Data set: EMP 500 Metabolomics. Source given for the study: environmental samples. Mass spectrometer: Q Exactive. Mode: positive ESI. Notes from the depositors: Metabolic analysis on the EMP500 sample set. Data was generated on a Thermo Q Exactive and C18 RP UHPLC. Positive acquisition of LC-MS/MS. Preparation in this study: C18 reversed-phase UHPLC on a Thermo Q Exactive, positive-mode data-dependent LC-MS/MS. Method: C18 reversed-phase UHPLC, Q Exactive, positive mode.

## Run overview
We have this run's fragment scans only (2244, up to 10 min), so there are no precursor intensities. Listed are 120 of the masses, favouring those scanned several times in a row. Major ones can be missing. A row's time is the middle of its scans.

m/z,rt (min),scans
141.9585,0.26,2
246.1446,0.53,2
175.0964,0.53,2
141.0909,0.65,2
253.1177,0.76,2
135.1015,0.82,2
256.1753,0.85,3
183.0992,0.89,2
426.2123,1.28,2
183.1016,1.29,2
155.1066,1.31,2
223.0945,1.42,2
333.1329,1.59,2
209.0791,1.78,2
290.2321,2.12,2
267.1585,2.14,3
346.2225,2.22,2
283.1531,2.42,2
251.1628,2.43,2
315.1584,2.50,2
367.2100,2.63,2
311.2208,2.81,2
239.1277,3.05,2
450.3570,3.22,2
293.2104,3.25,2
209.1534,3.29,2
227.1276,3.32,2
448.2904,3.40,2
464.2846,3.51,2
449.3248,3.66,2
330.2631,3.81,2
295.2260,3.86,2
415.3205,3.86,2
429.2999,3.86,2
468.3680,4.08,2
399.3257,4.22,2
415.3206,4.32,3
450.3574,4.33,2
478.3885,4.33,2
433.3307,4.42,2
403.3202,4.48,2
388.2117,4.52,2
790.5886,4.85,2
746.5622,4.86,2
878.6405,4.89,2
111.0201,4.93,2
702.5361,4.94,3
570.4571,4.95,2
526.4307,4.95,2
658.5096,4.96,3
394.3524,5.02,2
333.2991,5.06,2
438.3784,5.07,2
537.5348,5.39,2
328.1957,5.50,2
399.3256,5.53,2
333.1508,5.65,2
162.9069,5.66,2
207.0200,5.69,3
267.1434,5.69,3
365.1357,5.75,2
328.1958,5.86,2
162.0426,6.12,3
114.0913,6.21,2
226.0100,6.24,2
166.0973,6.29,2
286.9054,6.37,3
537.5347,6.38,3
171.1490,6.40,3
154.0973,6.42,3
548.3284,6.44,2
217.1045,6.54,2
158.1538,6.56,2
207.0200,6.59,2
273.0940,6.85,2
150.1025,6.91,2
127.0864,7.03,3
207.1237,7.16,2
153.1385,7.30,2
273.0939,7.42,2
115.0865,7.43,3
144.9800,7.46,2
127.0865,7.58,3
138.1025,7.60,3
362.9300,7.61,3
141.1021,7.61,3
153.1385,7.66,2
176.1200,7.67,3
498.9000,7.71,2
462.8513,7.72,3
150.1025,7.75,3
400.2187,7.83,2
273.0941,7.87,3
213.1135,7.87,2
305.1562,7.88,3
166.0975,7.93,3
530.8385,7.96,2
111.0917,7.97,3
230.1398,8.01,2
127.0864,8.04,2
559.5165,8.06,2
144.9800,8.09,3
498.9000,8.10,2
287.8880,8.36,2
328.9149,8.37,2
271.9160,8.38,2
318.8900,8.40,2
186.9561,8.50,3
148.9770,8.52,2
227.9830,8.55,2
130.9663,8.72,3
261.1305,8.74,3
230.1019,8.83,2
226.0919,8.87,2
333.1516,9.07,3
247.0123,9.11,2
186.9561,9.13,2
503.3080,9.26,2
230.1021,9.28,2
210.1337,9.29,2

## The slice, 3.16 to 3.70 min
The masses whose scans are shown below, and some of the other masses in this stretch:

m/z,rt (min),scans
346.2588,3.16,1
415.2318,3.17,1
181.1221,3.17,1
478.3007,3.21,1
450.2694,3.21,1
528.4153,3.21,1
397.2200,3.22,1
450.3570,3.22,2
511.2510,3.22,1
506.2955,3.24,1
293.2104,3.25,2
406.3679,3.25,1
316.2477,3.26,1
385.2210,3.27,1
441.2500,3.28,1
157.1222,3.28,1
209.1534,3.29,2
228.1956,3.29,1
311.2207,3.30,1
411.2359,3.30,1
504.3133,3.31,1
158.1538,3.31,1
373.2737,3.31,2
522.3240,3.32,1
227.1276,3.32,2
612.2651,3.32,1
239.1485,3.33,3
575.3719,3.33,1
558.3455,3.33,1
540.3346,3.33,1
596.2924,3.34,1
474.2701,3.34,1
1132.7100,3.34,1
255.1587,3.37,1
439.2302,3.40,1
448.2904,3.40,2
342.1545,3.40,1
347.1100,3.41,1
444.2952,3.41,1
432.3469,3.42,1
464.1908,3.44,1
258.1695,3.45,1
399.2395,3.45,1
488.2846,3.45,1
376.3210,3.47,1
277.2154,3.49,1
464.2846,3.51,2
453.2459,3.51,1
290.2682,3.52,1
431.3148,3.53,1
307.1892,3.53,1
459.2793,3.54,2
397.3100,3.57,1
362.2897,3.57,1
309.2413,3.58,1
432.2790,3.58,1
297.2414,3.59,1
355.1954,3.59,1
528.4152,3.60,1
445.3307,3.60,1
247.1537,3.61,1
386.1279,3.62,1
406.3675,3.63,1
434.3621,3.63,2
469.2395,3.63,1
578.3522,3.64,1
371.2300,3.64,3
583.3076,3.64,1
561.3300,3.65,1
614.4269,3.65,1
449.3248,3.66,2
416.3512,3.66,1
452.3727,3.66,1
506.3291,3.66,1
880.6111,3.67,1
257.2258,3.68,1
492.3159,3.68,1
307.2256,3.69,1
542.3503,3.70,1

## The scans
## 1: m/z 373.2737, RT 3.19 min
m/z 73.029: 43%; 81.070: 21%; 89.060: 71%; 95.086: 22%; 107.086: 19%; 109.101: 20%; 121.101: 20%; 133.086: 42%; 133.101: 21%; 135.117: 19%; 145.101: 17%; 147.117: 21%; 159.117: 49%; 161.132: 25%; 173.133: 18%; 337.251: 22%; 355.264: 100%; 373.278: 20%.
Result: Composition C24H37O3+; not identified further. Class: Steroids and steroid derivatives.
Fragment ions:
73.029 = C3H5O2+
81.070 = C6H9+
95.086 = C7H11+
107.086 = C8H11+
109.101 = C8H13+
121.101 = C9H13+
133.101 = C10H13+
135.117 = C10H15+
145.101 = C11H13+
147.117 = C11H15+
159.117 = C12H15+
161.132 = C12H17+
173.133 = C13H17+
337.251 = C24H33O+
355.264 = C24H35O2+
373.278 = precursor

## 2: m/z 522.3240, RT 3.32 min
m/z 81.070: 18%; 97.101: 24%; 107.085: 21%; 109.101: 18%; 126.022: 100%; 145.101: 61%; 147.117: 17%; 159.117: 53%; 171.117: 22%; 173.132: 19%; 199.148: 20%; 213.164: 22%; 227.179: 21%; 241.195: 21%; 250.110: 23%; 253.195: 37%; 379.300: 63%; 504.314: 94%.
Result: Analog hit: Taurocholic acid | CC(CCC(=O)NCCS(=O)(=O)O)C1CCC2C3C(O)CC4CC(O)CCC4(C)C3CC(O)C12C | [M+H-2H2O]+ | delta +42.0470 | +C3H6. Ion formula C29H48NO5S+. The scaffold is a hypothesis.
Fragment ions:
81.070 = C6H9+
107.085 = C8H11+
109.101 = C8H13+
126.022 = C2H8NO3S+
145.101 = C11H13+
147.117 = C11H15+
159.117 = C12H15+
171.117 = C13H15+
173.132 = C13H17+
199.148 = C15H19+
213.164 = C16H21+
227.179 = C17H23+
241.195 = C18H25+
250.110 = C10H20NO4S+
253.195 = C19H25+
379.300 = C27H39O+
504.314 = C29H46NO4S+

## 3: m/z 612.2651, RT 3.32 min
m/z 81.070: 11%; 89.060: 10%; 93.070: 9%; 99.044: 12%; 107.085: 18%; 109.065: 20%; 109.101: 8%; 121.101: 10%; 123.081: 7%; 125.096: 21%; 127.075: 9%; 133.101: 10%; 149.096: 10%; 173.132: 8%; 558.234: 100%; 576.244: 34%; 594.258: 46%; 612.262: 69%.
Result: Candidate ion formulas, none certain: C36H36F2N3O4+, score 0.50; C39H35FN3O3+, score 0.50. Neutral losses: 2 H2O to 576.244, 3 H2O to 558.234. Small ions: 173.132 C13H17+, 133.101 C10H13+, 125.096 C8H13O+, 123.081 C8H11O+, 121.101 C9H13+, 109.101 C8H13+, 109.065 C7H9O+, 107.085 C8H11+, 99.044 C5H7O2+, 93.070 C7H9+, 89.060 C4H9O2+, 81.070 C6H9+.

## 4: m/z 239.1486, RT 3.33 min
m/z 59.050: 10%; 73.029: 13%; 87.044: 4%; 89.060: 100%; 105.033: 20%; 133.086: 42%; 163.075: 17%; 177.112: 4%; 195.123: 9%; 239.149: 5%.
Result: Composition C10H23O6+; not identified further. Class: Organooxygen compounds. Possibly formed in the source.
Fragment ions:
59.050 = C3H7O+
73.029 = C3H5O2+
87.044 = C4H7O2+
89.060 = C4H9O2+
105.033 = C7H5O+
133.086 = C6H13O3+
177.112 = C8H17O4+
195.123 = C8H19O5+
239.149 = precursor

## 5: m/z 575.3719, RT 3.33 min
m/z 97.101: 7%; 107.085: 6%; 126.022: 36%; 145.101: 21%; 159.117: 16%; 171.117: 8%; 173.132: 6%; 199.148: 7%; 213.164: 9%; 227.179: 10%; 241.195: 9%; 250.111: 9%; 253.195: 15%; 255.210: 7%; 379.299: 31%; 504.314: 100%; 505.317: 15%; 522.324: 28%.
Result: [M+NH4]+ of C29H51NO7S; a weak lead is CC(CCCC(C)C1CCC2C3C(O)CC4CC(O)CCC4(C)C3CC(O)C12C)C(=O)NCCS(=O)(=O)O or something close to it. Class: Steroids and steroid derivatives.
Possible structures for C29H51NO7S [M+NH4]+ (probability):
0.27 CC(CCCC(C)C1CCC2C3C(O)CC4CC(O)CCC4(C)C3CC(O)C12C)C(=O)NCCS(=O)(=O)O
0.03 CC(CCCC(C)C1CCC2C3C(O)CC4CC(O)CC(O)C4(C)C3CCC12C)C(=O)NCCS(=O)(=O)O
0.70 other
Fragment ions:
97.101 = C7H13+
107.085 = C8H11+
126.022 = C2H8NO3S+
145.101 = C11H13+
159.117 = C12H15+
171.117 = C13H15+
173.132 = C13H17+
199.148 = C15H19+
213.164 = C16H21+
227.179 = C17H23+
241.195 = C18H25+
250.111 = C10H20NO4S+
253.195 = C19H25+
255.210 = C19H27+
504.314 = C29H46NO4S+
522.324 = C29H48NO5S+

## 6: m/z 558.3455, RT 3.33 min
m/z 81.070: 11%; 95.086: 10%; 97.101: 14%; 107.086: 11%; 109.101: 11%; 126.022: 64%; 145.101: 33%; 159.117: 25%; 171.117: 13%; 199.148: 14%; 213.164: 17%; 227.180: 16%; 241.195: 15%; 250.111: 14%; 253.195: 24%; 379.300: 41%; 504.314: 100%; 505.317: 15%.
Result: Appears at about the same time as scan 5, and together they fit one molecule, C29H51NO7S, as [M+NH4]+ there and [M+H]+ here. The ion is then C29H52NO7S+.
Fragment ions:
81.070 = C6H9+
95.086 = C7H11+
107.086 = C8H11+
109.101 = C8H13+
126.022 = C2H8NO3S+
145.101 = C11H13+
159.117 = C12H15+
171.117 = C13H15+
199.148 = C15H19+
213.164 = C16H21+
227.180 = C17H23+
250.111 = C10H20NO4S+
253.195 = C19H25+
379.300 = C27H39O+
504.314 = C29H46NO4S+

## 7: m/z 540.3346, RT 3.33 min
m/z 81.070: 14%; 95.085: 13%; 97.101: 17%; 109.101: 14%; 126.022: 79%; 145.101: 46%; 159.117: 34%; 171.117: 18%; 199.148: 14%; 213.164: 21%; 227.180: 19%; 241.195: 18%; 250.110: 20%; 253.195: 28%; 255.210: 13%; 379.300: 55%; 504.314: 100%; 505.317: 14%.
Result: Comes out with scan 5, and together they fit one molecule, C29H51NO7S, as [M+NH4]+ there and [M+H-H2O]+ here. So this ion is probably C29H50NO6S+.
Fragment ions:
81.070 = C6H9+
95.085 = C7H11+
97.101 = C7H13+
109.101 = C8H13+
126.022 = C2H8NO3S+
145.101 = C11H13+
159.117 = C12H15+
171.117 = C13H15+
199.148 = C15H19+
213.164 = C16H21+
227.180 = C17H23+
241.195 = C18H25+
250.110 = C10H20NO4S+
253.195 = C19H25+
255.210 = C19H27+
379.300 = C27H39O+
504.314 = C29H46NO4S+

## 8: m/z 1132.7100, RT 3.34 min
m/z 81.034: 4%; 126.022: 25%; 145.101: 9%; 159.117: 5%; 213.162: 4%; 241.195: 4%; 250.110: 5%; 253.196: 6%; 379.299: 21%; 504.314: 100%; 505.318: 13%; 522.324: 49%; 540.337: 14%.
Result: Elutes with scan 5, and the two masses fit one molecule, C29H51NO7S, as [M+NH4]+ there and [2M+NH4]+ here. So this ion is probably C58H106N3O14S2+.
Fragment ions:
81.034 = C5H5O+
126.022 = C2H8NO3S+
145.101 = C11H13+
159.117 = C12H15+
241.195 = C18H25+
253.196 = C19H25+

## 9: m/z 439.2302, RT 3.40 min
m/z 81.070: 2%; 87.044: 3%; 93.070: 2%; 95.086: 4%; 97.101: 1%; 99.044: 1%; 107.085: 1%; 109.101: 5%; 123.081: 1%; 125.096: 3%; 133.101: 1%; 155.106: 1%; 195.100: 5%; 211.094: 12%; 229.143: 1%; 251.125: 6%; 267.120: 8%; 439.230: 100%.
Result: C21H36NaO8+; most likely C21H36O8 as [M+Na]+. No structure assigned.
Fragment ions:
81.070 = C6H9+
87.044 = C4H7O2+
93.070 = C7H9+
95.086 = C7H11+
97.101 = C7H13+
99.044 = C5H7O2+
107.085 = C8H11+
109.101 = C8H13+
123.081 = C8H11O+
125.096 = C8H13O+
133.101 = C10H13+
155.106 = C9H15O2+
195.100 = C9H16NaO3+
211.094 = C9H16NaO4+
229.143 = C12H21O4+
251.125 = C12H20NaO4+
267.120 = C12H20NaO5+
439.230 = precursor

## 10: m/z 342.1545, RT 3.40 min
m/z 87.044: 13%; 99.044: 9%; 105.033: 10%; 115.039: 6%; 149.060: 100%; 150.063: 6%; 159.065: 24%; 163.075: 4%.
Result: C16H24NO7+; most likely C16H20O7 as [M+NH4]+. No structure assigned.
Fragment ions:
87.044 = C4H7O2+
99.044 = C5H7O2+
105.033 = C7H5O+
115.039 = C5H7O3+
149.060 = C9H9O2+
159.065 = C7H11O4+
163.075 = C10H11O2+

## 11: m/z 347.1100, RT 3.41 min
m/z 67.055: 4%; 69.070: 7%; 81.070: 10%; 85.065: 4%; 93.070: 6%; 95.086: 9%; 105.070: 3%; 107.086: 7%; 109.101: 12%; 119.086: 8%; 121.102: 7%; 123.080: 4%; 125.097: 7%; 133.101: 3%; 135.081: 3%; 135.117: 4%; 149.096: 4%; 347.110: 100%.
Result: Elutes with scan 10, and the two masses fit one molecule, C16H20O7, as [M+NH4]+ there and [M+Na]+ here. The ion is then C16H20NaO7+.
Fragment ions:
67.055 = C5H7+
69.070 = C5H9+
81.070 = C6H9+
85.065 = C5H9O+
93.070 = C7H9+
95.086 = C7H11+
105.070 = C8H9+
107.086 = C8H11+
109.101 = C8H13+
119.086 = C9H11+
121.102 = C9H13+
123.080 = C8H11O+
125.097 = C8H13O+
133.101 = C10H13+
135.081 = C9H11O+
135.117 = C10H15+
149.096 = C10H13O+
347.110 = precursor

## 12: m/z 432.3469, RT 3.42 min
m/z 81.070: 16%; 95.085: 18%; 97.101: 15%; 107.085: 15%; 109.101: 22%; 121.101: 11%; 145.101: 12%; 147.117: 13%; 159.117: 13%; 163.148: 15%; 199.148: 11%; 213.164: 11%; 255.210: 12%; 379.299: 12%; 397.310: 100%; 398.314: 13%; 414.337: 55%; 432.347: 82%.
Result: Composition C27H46NO3+; not identified further. Class: Steroids and steroid derivatives.
Fragment ions:
81.070 = C6H9+
95.085 = C7H11+
97.101 = C7H13+
107.085 = C8H11+
109.101 = C8H13+
121.101 = C9H13+
145.101 = C11H13+
147.117 = C11H15+
159.117 = C12H15+
163.148 = C12H19+
199.148 = C15H19+
213.164 = C16H21+
255.210 = C19H27+
379.299 = C27H39O+
397.310 = C27H41O2+
414.337 = C27H44NO2+
432.347 = precursor

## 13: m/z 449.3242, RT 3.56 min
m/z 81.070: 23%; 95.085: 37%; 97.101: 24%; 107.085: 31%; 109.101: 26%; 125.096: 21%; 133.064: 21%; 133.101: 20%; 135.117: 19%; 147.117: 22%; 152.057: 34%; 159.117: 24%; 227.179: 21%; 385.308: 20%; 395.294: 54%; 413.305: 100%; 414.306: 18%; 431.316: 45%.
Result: Ion formula probably C27H45O5+.
Fragment ions:
81.070 = C6H9+
95.085 = C7H11+
97.101 = C7H13+
107.085 = C8H11+
109.101 = C8H13+
125.096 = C8H13O+
133.101 = C10H13+
135.117 = C10H15+
147.117 = C11H15+
159.117 = C12H15+
227.179 = C17H23+
395.294 = C27H39O2+
413.305 = C27H41O3+
431.316 = C27H43O4+

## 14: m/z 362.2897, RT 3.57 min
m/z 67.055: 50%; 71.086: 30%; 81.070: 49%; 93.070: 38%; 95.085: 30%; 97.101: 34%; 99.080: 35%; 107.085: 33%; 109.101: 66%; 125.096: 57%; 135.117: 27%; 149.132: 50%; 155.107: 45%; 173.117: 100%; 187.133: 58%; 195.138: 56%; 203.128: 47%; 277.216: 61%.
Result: C19H40NO5+; most likely C19H36O5 as [M+NH4]+. No structure assigned. Class: Fatty Acyls.
Fragment ions:
67.055 = C5H7+
71.086 = C5H11+
81.070 = C6H9+
93.070 = C7H9+
95.085 = C7H11+
97.101 = C7H13+
99.080 = C6H11O+
107.085 = C8H11+
109.101 = C8H13+
125.096 = C8H13O+
135.117 = C10H15+
149.132 = C11H17+
155.107 = C9H15O2+
173.117 = C9H17O3+
187.133 = C10H19O3+
195.138 = C12H19O2+
203.128 = C10H19O4+
277.216 = C18H29O2+

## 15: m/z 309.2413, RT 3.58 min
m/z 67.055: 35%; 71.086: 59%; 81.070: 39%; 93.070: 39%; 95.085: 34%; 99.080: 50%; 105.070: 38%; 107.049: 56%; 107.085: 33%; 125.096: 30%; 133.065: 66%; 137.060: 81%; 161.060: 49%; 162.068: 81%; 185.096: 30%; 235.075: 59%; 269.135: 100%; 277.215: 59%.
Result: Comes out with scan 14, and together they fit one molecule, C19H36O5, as [M+NH4]+ there and [M+H-2H2O]+ here. So this ion is probably C19H33O3+.
Fragment ions:
67.055 = C5H7+
71.086 = C5H11+
81.070 = C6H9+
93.070 = C7H9+
95.085 = C7H11+
99.080 = C6H11O+
105.070 = C8H9+
107.049 = C7H7O+
107.085 = C8H11+
125.096 = C8H13O+
133.065 = C9H9O+
137.060 = C8H9O2+
277.215 = C18H29O2+

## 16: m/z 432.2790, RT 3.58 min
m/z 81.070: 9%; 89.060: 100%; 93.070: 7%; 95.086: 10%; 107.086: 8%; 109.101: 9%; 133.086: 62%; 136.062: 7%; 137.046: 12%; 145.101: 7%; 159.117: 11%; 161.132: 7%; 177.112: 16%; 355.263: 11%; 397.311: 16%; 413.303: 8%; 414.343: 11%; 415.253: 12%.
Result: [M+NH4]+ of C18H38O10; best candidate, uncertain: Nonaethylene glycol, OCCOCCOCCOCCOCCOCCOCCOCCOCCO. Class: Organooxygen compounds. This scan alone may not settle the call.
Possible structures for C18H38O10 [M+NH4]+ (probability):
0.64 Nonaethylene glycol, OCCOCCOCCOCCOCCOCCOCCOCCOCCO
0.36 other
Fragment ions:
81.070 = C6H9+
89.060 = C4H9O2+
93.070 = C7H9+
95.086 = C7H11+
107.086 = C8H11+
109.101 = C8H13+
133.086 = C6H13O3+
145.101 = C11H13+
159.117 = C12H15+
161.132 = C12H17+
177.112 = C8H17O4+
415.253 = C18H39O10+

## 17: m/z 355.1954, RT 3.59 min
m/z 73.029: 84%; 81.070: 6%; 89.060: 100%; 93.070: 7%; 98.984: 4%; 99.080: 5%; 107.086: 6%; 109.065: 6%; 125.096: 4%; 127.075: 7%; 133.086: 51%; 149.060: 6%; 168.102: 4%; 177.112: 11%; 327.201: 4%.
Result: C15H31O9+; most likely C15H30O9 as [M+H]+. No structure assigned.
Possible structures for C15H30O9 [M+H]+ (probability):
0.13 O=COCCOCCOCCOCCOCCOCCOCCO (in silico)
0.07 O=C(O)CCOCCOCCOCCOCCOCCOCCO
0.80 other
Fragment ions:
73.029 = C3H5O2+
81.070 = C6H9+
89.060 = C4H9O2+
93.070 = C7H9+
99.080 = C6H11O+
107.086 = C8H11+
109.065 = C7H9O+
125.096 = C8H13O+
127.075 = C7H11O2+
133.086 = C6H13O3+
149.060 = C9H9O2+
177.112 = C8H17O4+
327.201 = C14H31O8+

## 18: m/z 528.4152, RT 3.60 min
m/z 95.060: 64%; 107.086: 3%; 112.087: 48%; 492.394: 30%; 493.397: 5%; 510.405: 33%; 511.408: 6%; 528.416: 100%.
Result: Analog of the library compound (CC(CCC(=O)NCCc1c[nH]cn1)C1CCC2C3C(O)CC4CC(O)CCC4(C)C3CCC12C); mass difference +42.0470, +C3H6. So [M+H]+ of C32H53N3O3. The link is tentative.
Fragment ions:
95.060 = C5H7N2+
107.086 = C8H11+
112.087 = C5H10N3+
492.394 = C32H50N3O+
510.405 = C32H52N3O2+
528.416 = precursor

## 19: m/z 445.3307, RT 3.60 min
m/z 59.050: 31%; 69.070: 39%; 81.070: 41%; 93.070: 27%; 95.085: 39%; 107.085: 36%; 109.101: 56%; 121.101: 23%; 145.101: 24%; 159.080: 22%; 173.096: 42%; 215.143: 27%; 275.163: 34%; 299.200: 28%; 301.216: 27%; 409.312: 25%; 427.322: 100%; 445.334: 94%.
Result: Composition C28H45O4+; not identified further. Class: Steroids and steroid derivatives.
Fragment ions:
59.050 = C3H7O+
69.070 = C5H9+
81.070 = C6H9+
93.070 = C7H9+
95.085 = C7H11+
107.085 = C8H11+
109.101 = C8H13+
121.101 = C9H13+
145.101 = C11H13+
159.080 = C11H11O+
173.096 = C12H13O+
215.143 = C15H19O+
275.163 = C17H23O3+
299.200 = C20H27O2+
301.216 = C20H29O2+
409.312 = C28H41O2+
427.322 = C28H43O3+
445.334 = precursor

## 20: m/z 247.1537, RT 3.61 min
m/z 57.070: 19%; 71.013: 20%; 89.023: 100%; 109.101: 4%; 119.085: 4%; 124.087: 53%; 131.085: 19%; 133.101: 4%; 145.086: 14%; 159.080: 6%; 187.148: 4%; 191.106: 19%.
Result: [M+H]+ of C12H22O5; best candidate, uncertain: dibutyl (s)-malate, CCCCOC(=O)CC(O)C(=O)OCCCC.
Possible structures for C12H22O5 [M+H]+ (probability):
0.64 dibutyl (s)-malate, CCCCOC(=O)CC(O)C(=O)OCCCC
0.36 other
Fragment ions:
57.070 = C4H9+
71.013 = C3H3O2+
89.023 = C3H5O3+
109.101 = C8H13+
119.085 = C9H11+
131.085 = C10H11+
133.101 = C10H13+
145.086 = C7H13O3+
159.080 = C11H11O+

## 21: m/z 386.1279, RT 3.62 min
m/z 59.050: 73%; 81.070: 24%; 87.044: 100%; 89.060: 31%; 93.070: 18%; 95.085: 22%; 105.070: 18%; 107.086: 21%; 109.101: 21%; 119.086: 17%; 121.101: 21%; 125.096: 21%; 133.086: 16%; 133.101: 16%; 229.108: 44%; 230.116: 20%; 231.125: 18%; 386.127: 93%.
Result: C18H20N5O3S+; most likely C18H19N5O3S as [M+H]+. No structure assigned. This scan alone may not settle the call.
Possible structures for C18H19N5O3S [M+H]+ (probability):
0.33 Nc1ccc(S(=O)(=O)Nc2nc3ccccc3nc2N2CCOCC2)cc1
0.67 other
Fragment ions:
59.050 = C3H7O+
81.070 = C6H9+
87.044 = C4H7O2+
93.070 = C7H9+
95.085 = C7H11+
105.070 = C8H9+
107.086 = C8H11+
109.101 = C8H13+
119.086 = C9H11+
121.101 = C9H13+
125.096 = C8H13O+
133.101 = C10H13+
229.108 = C12H13N4O+
230.116 = C12H14N4O+•
231.125 = C12H15N4O+
386.127 = precursor

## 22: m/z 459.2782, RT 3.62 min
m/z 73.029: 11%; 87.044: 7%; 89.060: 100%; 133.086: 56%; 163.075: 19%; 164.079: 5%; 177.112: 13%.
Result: [M+H]+ of C20H42O11; best candidate, uncertain: decaethylene glycol, OCCOCCOCCOCCOCCOCCOCCOCCOCCOCCO. Class: Organooxygen compounds.
Possible structures for C20H42O11 [M+H]+ (probability):
0.65 decaethylene glycol, OCCOCCOCCOCCOCCOCCOCCOCCOCCOCCO
0.35 other
Fragment ions:
73.029 = C3H5O2+
87.044 = C4H7O2+
89.060 = C4H9O2+
133.086 = C6H13O3+
163.075 = C10H11O2+
177.112 = C8H17O4+

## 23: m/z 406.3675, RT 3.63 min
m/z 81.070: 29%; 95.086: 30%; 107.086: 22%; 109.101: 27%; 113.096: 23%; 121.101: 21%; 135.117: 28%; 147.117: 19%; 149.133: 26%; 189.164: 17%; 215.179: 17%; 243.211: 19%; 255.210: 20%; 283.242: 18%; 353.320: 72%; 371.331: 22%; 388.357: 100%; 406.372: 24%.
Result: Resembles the [M+H]+ spectrum of rosiptor (C=C1CCC2C(CN)C(C3(C)CCC(O)CC3CO)CCC12C, m/z 322.2741); the precursor differs by +C6H12. That gives C26H47NO2 ([M+H]+). The scaffold is a hypothesis.
Fragment ions:
81.070 = C6H9+
95.086 = C7H11+
107.086 = C8H11+
109.101 = C8H13+
113.096 = C7H13O+
121.101 = C9H13+
135.117 = C10H15+
147.117 = C11H15+
149.133 = C11H17+
189.164 = C14H21+
215.179 = C16H23+
353.320 = C26H41+
371.331 = C26H43O+
388.357 = C26H46NO+
406.372 = precursor

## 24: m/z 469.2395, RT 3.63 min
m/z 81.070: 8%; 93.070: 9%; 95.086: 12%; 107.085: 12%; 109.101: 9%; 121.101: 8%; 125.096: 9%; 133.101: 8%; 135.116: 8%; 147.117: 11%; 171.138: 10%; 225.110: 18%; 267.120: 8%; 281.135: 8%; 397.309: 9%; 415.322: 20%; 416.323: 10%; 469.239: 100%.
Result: C22H38NaO9+; most likely C22H38O9 as [M+Na]+. No structure assigned. This scan alone may not settle the call.
Fragment ions:
81.070 = C6H9+
93.070 = C7H9+
95.086 = C7H11+
107.085 = C8H11+
109.101 = C8H13+
121.101 = C9H13+
125.096 = C8H13O+
133.101 = C10H13+
135.116 = C10H15+
147.117 = C11H15+
171.138 = C10H19O2+
225.110 = C10H18NaO4+
267.120 = C12H20NaO5+
281.135 = C13H22NaO5+
469.239 = precursor

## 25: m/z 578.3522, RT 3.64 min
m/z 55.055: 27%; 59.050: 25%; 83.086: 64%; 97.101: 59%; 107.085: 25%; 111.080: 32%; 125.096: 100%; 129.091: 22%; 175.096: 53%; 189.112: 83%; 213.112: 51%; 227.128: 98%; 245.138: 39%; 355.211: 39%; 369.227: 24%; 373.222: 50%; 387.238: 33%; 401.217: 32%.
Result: Ion formula probably C28H52NO11+.
Fragment ions:
55.055 = C4H7+
59.050 = C3H7O+
83.086 = C6H11+
97.101 = C7H13+
107.085 = C8H11+
111.080 = C7H11O+
125.096 = C8H13O+
129.091 = C7H13O2+
175.096 = C8H15O4+
189.112 = C9H17O4+
213.112 = C11H17O4+
227.128 = C12H19O4+
245.138 = C12H21O5+
355.211 = C19H31O6+
369.227 = C20H33O6+
373.222 = C19H33O7+
387.238 = C20H35O7+
401.217 = C20H33O8+

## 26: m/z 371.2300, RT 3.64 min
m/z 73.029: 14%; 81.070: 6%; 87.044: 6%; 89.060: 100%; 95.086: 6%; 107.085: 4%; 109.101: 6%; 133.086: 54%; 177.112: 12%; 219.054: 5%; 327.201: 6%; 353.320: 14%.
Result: Likely Octaethylene glycol, OCCOCCOCCOCCOCCOCCOCCOCCO or a close isomer (C16H34O9, [M+H]+).
Possible structures for C16H34O9 [M+H]+ (probability):
0.43 Octaethylene glycol, OCCOCCOCCOCCOCCOCCOCCOCCO
0.57 other
Fragment ions:
73.029 = C3H5O2+
81.070 = C6H9+
87.044 = C4H7O2+
89.060 = C4H9O2+
95.086 = C7H11+
107.085 = C8H11+
109.101 = C8H13+
133.086 = C6H13O3+
177.112 = C8H17O4+
327.201 = C14H31O8+

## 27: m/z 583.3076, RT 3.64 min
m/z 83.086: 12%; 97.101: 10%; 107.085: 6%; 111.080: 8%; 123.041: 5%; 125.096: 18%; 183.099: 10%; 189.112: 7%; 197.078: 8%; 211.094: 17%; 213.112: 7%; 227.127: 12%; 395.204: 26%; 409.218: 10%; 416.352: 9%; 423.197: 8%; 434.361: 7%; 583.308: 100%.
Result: Ion formula probably C28H48NaO11+.
Fragment ions:
83.086 = C6H11+
97.101 = C7H13+
107.085 = C8H11+
111.080 = C7H11O+
123.041 = C5H8NaO2+
125.096 = C8H13O+
183.099 = C8H16NaO3+
189.112 = C9H17O4+
197.078 = C8H14NaO4+
211.094 = C9H16NaO4+
213.112 = C11H17O4+
227.127 = C12H19O4+
395.204 = C19H32NaO7+
409.218 = C20H34NaO7+
423.197 = C20H32NaO8+
583.308 = precursor

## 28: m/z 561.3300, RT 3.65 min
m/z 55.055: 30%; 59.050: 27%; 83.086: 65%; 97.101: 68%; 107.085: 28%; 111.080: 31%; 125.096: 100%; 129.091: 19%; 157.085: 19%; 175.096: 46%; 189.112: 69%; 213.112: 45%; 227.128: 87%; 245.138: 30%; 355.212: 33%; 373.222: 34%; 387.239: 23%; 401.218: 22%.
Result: Ion formula probably C28H49O11+.
Fragment ions:
55.055 = C4H7+
59.050 = C3H7O+
83.086 = C6H11+
97.101 = C7H13+
107.085 = C8H11+
111.080 = C7H11O+
125.096 = C8H13O+
129.091 = C7H13O2+
157.085 = C8H13O3+
175.096 = C8H15O4+
189.112 = C9H17O4+
213.112 = C11H17O4+
227.128 = C12H19O4+
245.138 = C12H21O5+
355.212 = C19H31O6+
373.222 = C19H33O7+
387.239 = C20H35O7+
401.218 = C20H33O8+

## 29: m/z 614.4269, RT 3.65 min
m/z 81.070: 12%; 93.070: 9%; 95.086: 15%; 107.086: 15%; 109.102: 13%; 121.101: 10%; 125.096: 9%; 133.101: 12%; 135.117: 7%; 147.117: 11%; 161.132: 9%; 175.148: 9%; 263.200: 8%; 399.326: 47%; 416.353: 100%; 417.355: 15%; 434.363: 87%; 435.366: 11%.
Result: Ion formula probably C33H60NO9+.
Fragment ions:
81.070 = C6H9+
93.070 = C7H9+
95.086 = C7H11+
107.086 = C8H11+
109.102 = C8H13+
121.101 = C9H13+
125.096 = C8H13O+
133.101 = C10H13+
135.117 = C10H15+
147.117 = C11H15+
161.132 = C12H17+
175.148 = C13H19+
263.200 = C17H27O2+
416.353 = C27H46NO2+
434.363 = C27H48NO3+

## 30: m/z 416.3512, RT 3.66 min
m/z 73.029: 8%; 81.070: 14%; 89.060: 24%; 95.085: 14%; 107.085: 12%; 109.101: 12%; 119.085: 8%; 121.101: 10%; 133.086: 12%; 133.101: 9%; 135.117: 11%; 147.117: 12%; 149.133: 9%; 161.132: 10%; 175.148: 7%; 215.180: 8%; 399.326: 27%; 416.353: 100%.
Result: Composition C27H46NO2+; not identified further. Class: Steroids and steroid derivatives.
Fragment ions:
73.029 = C3H5O2+
81.070 = C6H9+
95.085 = C7H11+
107.085 = C8H11+
109.101 = C8H13+
119.085 = C9H11+
121.101 = C9H13+
133.101 = C10H13+
135.117 = C10H15+
147.117 = C11H15+
149.133 = C11H17+
161.132 = C12H17+
175.148 = C13H19+
215.180 = C16H23+
399.326 = C27H43O2+
416.353 = precursor

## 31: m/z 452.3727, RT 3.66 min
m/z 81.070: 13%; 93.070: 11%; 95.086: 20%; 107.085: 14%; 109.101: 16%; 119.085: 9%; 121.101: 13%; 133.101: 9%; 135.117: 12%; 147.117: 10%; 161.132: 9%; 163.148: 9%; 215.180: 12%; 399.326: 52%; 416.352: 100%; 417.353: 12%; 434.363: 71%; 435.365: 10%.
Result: Composition C27H50NO4+; not identified further. Class: Steroids and steroid derivatives.
Fragment ions:
81.070 = C6H9+
93.070 = C7H9+
95.086 = C7H11+
107.085 = C8H11+
109.101 = C8H13+
119.085 = C9H11+
121.101 = C9H13+
133.101 = C10H13+
135.117 = C10H15+
147.117 = C11H15+
161.132 = C12H17+
163.148 = C12H19+
215.180 = C16H23+
399.326 = C27H43O2+
416.352 = C27H46NO2+
434.363 = C27H48NO3+

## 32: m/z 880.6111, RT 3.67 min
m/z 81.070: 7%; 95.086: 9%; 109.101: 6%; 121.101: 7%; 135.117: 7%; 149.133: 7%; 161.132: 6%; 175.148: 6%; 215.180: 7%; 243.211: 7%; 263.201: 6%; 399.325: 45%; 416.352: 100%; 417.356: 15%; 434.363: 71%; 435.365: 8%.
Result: Ion formula probably C46H78N11O6+. Another ion of the same compound would help confirm this.
Fragment ions:
81.070 = C6H9+
95.086 = C7H11+
109.101 = C8H13+
121.101 = C9H13+
135.117 = C10H15+
149.133 = C11H17+
161.132 = C12H17+
175.148 = C13H19+
215.180 = C16H23+
243.211 = C18H27+
263.201 = C17H27O2+
416.352 = C27H46NO2+
434.363 = C27H48NO3+

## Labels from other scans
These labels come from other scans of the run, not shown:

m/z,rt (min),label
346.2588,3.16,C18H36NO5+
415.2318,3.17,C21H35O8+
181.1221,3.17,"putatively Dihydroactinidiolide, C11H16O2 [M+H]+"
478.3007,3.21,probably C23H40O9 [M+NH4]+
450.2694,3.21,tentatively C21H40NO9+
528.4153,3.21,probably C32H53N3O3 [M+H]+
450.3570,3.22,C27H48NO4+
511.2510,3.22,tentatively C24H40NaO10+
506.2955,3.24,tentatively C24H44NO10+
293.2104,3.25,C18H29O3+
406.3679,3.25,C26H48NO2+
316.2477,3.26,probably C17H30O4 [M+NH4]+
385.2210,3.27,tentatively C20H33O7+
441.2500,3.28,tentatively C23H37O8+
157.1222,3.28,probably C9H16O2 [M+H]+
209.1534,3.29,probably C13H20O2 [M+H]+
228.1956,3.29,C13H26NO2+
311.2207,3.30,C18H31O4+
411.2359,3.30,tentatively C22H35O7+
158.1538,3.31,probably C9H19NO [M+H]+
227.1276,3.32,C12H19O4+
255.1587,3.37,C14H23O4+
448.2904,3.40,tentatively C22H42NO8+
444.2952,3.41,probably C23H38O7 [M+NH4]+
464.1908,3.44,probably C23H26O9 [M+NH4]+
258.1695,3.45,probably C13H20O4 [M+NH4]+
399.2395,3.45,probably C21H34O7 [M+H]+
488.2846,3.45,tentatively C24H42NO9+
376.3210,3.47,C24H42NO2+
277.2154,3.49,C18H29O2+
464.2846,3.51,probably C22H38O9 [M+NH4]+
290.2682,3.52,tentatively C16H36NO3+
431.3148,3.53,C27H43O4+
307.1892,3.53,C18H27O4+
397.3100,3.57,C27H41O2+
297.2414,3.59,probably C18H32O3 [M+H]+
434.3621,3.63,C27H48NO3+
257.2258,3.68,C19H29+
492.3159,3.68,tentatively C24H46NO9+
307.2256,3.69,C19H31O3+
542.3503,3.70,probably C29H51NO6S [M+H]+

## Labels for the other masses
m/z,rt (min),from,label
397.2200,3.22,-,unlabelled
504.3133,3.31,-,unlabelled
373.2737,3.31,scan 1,C24H37O3+
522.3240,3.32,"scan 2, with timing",probably [M+H-2H2O]+ of the molecule that gives 575.3719 (C29H51NO7S)
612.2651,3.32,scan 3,unlabelled
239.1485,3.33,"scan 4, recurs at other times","C10H23O6+ (perhaps background, or a peak's tail)"
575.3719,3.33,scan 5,"tentatively CC(CCCC(C)C1CCC2C3C(O)CC4CC(O)CCC4(C)C3CC(O)C12C)C(=O)NCCS(=O)(=O)O or an isomer, C29H51NO7S [M+NH4]+"
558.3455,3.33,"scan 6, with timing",probably [M+H]+ of the molecule that gives 575.3719 (C29H51NO7S)
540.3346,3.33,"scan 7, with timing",probably [M+H-H2O]+ of the molecule that gives 575.3719 (C29H51NO7S)
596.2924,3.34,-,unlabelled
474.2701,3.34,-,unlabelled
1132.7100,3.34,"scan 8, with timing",probably [2M+NH4]+ of the molecule that gives 575.3719 (C29H51NO7S)
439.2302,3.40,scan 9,probably C21H36O8 [M+Na]+
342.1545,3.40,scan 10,probably C16H20O7 [M+NH4]+
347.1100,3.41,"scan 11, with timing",probably [M+Na]+ of the molecule that gives 342.1545 (C16H20O7)
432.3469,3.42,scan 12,C27H46NO3+
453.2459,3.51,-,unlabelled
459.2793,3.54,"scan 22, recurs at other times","tentatively decaethylene glycol, C20H42O11 [M+H]+, usually a lab contaminant (perhaps background, or a peak's tail)"
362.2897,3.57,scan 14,probably C19H36O5 [M+NH4]+
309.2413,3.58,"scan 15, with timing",probably [M+H-2H2O]+ of the molecule that gives 362.2897 (C19H36O5)
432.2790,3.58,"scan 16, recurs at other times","tentatively Nonaethylene glycol, C18H38O10 [M+NH4]+, usually a lab contaminant (perhaps background, or a peak's tail)"
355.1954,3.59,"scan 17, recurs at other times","probably C15H30O9 [M+H]+ (perhaps background, or a peak's tail)"
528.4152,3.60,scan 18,probably C32H53N3O3 [M+H]+
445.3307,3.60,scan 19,C28H45O4+
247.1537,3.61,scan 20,"tentatively dibutyl (s)-malate, C12H22O5 [M+H]+, usually a lab contaminant"
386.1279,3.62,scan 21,probably C18H19N5O3S [M+H]+
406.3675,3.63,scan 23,probably C26H47NO2 [M+H]+
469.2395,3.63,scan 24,probably C22H38O9 [M+Na]+
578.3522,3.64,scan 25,tentatively C28H52NO11+
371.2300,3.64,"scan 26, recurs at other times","likely Octaethylene glycol or an isomer, C16H34O9 [M+H]+, usually a lab contaminant (perhaps background, or a peak's tail)"
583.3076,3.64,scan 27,tentatively C28H48NaO11+
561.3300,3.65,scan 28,tentatively C28H49O11+
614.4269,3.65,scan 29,tentatively C33H60NO9+
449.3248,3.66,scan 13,tentatively C27H45O5+
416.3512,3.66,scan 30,C27H46NO2+
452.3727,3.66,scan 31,C27H50NO4+
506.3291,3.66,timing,probably [M+H-2H2O]+ of the molecule that gives 542.3503 (C29H51NO6S)
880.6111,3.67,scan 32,tentatively C46H78N11O6+

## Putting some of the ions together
- At 3.33 min, 5 masses probably come from one molecule, tentatively CC(CCCC(C)C1CCC2C3C(O)CC4CC(O)CCC4(C)C3CC(O)C12C)C(=O)NCCS(=O)(=O)O or an isomer (C29H51NO7S): 575.3719 [M+NH4]+, 558.3455 [M+H]+, 540.3346 [M+H-H2O]+, 522.3240 [M+H-2H2O]+ and 1132.7100 [2M+NH4]+.
- At 3.40 min, 2 masses probably come from one molecule, C16H20O7: 342.1545 [M+NH4]+ and 347.1100 [M+Na]+.
- At 3.57 min, 2 masses probably come from one molecule, C19H36O5: 362.2897 [M+NH4]+ and 309.2413 [M+H-2H2O]+.
- At 3.70 min, 2 masses probably come from one molecule, C29H51NO6S: 542.3503 [M+H]+ and 506.3291 [M+H-2H2O]+.